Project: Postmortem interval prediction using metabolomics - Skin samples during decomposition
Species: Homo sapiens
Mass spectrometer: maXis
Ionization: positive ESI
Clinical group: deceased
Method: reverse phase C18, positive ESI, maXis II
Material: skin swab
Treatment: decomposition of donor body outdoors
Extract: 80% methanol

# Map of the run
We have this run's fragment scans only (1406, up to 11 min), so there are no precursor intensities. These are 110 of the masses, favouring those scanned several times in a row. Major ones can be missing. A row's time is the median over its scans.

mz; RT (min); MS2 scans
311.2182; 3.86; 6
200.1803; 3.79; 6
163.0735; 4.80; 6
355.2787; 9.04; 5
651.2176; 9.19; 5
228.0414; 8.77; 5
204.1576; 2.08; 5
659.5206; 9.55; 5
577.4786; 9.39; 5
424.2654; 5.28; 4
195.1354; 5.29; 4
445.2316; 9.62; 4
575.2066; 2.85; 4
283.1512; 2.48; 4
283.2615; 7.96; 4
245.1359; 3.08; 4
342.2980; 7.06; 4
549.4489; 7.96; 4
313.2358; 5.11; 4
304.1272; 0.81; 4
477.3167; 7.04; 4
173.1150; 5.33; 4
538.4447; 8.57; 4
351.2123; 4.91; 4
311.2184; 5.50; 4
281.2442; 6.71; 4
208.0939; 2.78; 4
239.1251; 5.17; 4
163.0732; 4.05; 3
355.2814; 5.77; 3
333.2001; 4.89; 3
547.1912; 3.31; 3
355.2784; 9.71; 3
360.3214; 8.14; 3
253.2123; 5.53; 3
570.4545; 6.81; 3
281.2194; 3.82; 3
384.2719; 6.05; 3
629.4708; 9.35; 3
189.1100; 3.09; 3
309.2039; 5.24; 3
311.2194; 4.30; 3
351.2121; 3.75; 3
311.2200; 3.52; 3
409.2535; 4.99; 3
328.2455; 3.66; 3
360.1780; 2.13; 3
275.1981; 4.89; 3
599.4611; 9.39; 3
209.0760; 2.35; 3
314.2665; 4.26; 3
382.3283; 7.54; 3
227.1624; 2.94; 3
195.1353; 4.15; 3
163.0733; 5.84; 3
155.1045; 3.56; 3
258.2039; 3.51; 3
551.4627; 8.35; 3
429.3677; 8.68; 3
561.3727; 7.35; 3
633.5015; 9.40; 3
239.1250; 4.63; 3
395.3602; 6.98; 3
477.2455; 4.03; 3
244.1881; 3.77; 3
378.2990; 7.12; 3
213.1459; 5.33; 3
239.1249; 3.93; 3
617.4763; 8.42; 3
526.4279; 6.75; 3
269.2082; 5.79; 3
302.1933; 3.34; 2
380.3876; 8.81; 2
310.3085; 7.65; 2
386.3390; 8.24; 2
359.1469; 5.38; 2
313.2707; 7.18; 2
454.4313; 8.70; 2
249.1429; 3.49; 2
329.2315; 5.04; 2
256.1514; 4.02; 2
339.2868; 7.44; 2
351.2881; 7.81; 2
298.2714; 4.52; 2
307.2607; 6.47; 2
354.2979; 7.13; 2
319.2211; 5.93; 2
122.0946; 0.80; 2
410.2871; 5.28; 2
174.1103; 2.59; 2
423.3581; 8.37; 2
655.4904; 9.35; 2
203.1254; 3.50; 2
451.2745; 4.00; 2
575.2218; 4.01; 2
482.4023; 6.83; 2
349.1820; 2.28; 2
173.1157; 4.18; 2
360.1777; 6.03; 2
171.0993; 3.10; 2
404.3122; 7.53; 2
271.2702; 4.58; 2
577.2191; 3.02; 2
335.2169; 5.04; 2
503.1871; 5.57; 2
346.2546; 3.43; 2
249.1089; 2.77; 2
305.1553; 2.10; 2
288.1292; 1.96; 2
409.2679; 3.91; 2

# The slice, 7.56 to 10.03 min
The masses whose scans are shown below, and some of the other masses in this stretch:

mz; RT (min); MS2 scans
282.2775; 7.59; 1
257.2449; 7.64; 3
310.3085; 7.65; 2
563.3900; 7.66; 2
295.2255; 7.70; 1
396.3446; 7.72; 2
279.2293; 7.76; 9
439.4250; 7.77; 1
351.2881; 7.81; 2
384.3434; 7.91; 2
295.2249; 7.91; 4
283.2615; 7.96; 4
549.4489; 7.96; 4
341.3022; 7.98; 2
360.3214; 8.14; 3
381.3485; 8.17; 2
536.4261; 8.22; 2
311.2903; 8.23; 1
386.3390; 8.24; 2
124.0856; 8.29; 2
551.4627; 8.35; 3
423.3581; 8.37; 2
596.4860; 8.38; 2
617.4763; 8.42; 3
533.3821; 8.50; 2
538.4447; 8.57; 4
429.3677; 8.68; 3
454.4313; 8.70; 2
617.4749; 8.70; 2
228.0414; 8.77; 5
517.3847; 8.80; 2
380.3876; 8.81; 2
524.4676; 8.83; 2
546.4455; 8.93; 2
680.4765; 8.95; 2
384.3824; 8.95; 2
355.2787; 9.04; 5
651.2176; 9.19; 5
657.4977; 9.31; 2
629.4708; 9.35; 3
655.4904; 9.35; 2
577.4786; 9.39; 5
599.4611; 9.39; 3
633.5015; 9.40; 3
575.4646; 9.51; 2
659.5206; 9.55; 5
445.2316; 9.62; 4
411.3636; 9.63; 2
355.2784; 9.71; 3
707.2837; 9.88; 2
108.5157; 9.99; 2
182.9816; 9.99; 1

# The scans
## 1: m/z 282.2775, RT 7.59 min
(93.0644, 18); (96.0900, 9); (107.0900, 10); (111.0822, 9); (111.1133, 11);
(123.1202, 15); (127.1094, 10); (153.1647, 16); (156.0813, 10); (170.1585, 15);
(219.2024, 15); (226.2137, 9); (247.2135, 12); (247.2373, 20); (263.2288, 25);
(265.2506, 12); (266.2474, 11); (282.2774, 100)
Tentative composition C18H36NO+.

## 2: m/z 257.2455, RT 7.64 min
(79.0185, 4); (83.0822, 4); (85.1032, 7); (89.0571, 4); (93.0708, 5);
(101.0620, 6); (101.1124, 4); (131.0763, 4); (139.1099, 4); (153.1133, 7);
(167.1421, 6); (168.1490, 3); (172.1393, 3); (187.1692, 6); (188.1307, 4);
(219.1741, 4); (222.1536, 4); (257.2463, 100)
The ion is C16H33O2+. A better scan would help confirm this.

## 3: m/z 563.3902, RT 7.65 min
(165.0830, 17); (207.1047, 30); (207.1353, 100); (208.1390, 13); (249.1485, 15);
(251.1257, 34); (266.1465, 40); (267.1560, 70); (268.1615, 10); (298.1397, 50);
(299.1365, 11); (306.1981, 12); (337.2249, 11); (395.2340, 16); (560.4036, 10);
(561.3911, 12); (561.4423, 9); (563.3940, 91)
Tentative composition C31H56NaO7+.
Annotated peaks:
  207.1353 C11H20NaO2+
  267.1560 C13H24NaO4+
  337.2249 C16H33O7+
  563.3940 precursor

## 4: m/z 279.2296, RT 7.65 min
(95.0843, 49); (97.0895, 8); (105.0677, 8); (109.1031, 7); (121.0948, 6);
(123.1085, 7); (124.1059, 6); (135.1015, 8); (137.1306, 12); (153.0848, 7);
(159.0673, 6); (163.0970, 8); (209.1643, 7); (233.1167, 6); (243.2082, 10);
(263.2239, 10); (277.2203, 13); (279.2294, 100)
Tentative composition C18H31O2+. A better scan would help confirm this.

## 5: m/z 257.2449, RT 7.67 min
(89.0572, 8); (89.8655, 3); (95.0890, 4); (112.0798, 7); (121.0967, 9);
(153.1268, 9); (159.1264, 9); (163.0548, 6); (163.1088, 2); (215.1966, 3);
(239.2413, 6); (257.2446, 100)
Tentative composition C16H33O2+. A better scan would help confirm this.

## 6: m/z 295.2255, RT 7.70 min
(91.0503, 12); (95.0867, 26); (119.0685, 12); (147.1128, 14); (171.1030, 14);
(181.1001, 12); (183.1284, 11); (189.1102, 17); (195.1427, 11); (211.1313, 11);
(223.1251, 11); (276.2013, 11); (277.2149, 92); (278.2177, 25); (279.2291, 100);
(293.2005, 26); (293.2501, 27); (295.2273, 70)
Tentative composition C18H31O3+.

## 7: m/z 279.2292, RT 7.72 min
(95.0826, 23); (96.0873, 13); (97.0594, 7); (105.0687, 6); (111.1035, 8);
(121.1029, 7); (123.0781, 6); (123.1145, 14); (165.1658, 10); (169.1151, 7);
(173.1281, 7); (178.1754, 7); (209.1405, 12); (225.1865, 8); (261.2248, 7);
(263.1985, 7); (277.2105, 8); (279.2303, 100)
Tentative composition C18H31O2+. A better scan would help confirm this.

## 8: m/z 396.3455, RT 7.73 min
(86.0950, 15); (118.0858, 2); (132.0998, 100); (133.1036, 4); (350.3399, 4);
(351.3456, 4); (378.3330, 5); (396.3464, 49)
The ion is C24H46NO3+. A better scan would help confirm this. Much of the strong signal is not assigned to this ion.

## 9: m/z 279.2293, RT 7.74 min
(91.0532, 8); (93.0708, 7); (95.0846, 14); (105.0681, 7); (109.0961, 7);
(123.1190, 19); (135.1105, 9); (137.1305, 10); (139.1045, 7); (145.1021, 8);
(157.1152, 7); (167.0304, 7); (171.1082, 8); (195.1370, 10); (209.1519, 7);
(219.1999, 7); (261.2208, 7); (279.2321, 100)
Tentative composition C18H31O2+. A better scan would help confirm this.

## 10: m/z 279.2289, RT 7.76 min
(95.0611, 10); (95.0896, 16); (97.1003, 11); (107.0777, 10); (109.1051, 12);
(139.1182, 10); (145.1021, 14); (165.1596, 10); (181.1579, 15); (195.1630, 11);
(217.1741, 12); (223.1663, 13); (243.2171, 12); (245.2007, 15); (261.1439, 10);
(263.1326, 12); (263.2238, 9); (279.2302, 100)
Tentative composition C18H31O2+. A better scan would help confirm this.

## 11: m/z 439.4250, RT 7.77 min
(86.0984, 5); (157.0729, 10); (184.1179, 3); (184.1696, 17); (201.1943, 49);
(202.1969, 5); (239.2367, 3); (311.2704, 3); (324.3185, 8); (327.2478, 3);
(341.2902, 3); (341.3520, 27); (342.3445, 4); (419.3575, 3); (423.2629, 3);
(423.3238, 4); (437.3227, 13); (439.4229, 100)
Candidate ion formulas, none certain: C27H55N2O2+ 0.18.

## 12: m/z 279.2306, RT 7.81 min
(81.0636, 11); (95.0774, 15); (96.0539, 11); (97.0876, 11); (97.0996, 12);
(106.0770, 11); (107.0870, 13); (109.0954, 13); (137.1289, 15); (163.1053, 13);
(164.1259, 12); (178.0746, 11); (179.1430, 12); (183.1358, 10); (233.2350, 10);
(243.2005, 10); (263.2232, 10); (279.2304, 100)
Tentative composition C18H31O2+.

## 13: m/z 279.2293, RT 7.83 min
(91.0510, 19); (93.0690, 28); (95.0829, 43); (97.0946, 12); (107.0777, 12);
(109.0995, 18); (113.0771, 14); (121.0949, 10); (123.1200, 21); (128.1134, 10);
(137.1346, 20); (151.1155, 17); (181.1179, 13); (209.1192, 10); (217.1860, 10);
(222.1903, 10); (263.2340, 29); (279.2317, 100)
Tentative composition C18H31O2+. A better scan would help confirm this. Much of the strong signal is not assigned to this ion.

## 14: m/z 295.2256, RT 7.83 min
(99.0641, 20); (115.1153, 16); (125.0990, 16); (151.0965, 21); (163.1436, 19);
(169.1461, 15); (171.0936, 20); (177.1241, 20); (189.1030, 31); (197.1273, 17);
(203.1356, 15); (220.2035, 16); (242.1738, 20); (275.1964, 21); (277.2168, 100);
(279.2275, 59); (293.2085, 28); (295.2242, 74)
The ion is C18H31O3+. A better scan would help confirm this. Much of the strong signal is not assigned to this ion.

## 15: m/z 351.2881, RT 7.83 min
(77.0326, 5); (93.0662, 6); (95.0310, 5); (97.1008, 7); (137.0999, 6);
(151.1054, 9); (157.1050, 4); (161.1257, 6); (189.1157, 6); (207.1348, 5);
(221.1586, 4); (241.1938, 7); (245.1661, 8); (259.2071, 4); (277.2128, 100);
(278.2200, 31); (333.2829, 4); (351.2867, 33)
Tentative composition C22H39O3+. Much of the strong signal is not assigned to this ion.

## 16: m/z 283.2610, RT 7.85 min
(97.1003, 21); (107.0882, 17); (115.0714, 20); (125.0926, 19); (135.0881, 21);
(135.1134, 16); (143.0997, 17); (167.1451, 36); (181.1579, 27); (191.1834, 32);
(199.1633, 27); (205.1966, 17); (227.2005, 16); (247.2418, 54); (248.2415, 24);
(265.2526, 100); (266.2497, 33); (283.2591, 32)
The ion is C18H35O2+. Much of the strong signal is not assigned to this ion.

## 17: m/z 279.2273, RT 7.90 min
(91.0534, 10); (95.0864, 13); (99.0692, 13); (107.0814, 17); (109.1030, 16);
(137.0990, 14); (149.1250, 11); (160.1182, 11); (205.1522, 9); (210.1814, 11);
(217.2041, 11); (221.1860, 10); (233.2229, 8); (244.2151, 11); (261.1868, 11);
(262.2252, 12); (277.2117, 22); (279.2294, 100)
Neutral losses: CH2O2 to 233.2229. Candidate ion formulas, none certain: C13H31N2O4+ 0.67. The first would be C13H30N2O4 as [M+H]+. Under C13H31N2O4+: assigned ions: 233.2229 C12H29N2O2+, 221.1860 C10H25N2O3+, 109.1030 C8H13+, 107.0814 C3H11N2O2+, 95.0864 C7H11+, 91.0534 C7H7+.

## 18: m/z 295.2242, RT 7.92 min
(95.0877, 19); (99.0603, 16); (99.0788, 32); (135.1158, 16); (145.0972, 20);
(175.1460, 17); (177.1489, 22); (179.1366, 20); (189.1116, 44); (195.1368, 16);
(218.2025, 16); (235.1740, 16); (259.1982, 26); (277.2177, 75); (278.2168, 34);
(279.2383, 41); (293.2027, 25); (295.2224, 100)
No annotation.

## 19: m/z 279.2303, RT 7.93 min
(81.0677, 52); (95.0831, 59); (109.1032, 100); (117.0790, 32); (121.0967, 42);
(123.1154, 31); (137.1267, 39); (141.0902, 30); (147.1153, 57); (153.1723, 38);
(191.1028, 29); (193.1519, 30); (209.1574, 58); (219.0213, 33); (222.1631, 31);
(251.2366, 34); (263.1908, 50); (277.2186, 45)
Tentative composition C18H31O2+. A better scan would help confirm this.

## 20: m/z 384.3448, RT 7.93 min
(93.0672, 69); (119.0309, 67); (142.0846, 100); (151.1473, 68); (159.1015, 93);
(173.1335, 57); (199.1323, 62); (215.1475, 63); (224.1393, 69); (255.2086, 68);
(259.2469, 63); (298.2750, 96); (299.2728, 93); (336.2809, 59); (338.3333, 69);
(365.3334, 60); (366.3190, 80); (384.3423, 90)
Candidate ion formulas, none certain: C23H46NO3+ 0.34.

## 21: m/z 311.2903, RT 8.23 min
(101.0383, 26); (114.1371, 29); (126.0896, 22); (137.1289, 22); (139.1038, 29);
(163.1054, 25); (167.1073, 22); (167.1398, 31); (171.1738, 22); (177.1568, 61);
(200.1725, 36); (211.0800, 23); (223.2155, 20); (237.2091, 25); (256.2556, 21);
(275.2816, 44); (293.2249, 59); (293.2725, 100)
Tentative composition C20H39O2+. A better scan would help confirm this. Much of the strong signal is not assigned to this ion.

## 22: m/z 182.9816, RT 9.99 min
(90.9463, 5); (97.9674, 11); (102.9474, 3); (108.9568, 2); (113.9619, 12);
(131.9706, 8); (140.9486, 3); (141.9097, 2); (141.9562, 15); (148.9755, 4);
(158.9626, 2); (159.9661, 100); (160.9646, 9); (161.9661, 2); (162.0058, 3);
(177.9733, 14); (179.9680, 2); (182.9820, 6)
Reads as inorganic or metal-containing ion.

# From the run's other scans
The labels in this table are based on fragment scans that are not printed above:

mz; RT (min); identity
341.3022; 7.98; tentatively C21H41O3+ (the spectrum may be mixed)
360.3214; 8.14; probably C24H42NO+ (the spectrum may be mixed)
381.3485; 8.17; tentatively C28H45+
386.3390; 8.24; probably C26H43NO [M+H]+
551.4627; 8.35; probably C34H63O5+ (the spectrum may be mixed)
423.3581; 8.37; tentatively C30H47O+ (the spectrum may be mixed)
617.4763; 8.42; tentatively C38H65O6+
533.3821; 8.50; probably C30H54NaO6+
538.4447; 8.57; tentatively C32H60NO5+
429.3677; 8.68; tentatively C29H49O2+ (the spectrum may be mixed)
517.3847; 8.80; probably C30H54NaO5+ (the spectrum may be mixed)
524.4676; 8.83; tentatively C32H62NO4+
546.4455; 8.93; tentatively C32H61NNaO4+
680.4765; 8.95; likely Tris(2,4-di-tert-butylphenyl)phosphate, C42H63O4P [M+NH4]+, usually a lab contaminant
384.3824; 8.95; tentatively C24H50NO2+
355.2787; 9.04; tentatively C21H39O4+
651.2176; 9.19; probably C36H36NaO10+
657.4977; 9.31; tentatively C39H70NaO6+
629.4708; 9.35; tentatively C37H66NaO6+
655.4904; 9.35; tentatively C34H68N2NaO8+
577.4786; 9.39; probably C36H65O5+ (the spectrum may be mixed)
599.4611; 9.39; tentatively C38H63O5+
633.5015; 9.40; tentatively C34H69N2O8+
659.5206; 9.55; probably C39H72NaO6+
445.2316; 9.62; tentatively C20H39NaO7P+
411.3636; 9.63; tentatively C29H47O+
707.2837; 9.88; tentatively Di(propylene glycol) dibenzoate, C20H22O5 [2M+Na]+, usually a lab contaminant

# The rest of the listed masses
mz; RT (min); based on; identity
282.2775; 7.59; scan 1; tentatively C18H36NO+
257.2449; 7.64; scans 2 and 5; probably C16H33O2+
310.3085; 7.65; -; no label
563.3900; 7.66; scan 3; tentatively C31H56NaO7+
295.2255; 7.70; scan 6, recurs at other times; tentatively C18H31O3+ (perhaps background, or a peak's tail)
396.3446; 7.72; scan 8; probably C24H46NO3+ (the spectrum may be mixed)
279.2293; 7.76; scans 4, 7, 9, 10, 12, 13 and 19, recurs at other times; tentatively C18H31O2+ (perhaps background, or a peak's tail)
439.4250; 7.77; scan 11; no label
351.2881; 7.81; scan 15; tentatively C22H39O3+ (the spectrum may be mixed)
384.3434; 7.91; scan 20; no label
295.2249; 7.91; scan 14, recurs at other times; probably C18H31O3+ (the spectrum may be mixed) (perhaps background, or a peak's tail)
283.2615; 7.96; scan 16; probably C18H35O2+ (the spectrum may be mixed)
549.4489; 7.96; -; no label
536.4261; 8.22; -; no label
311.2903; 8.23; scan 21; tentatively C20H39O2+ (the spectrum may be mixed)
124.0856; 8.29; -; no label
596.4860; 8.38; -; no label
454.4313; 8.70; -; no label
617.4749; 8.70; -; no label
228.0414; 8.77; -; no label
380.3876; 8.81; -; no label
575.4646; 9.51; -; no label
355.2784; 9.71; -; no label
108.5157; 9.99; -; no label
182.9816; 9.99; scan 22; probably an inorganic or metal-containing ion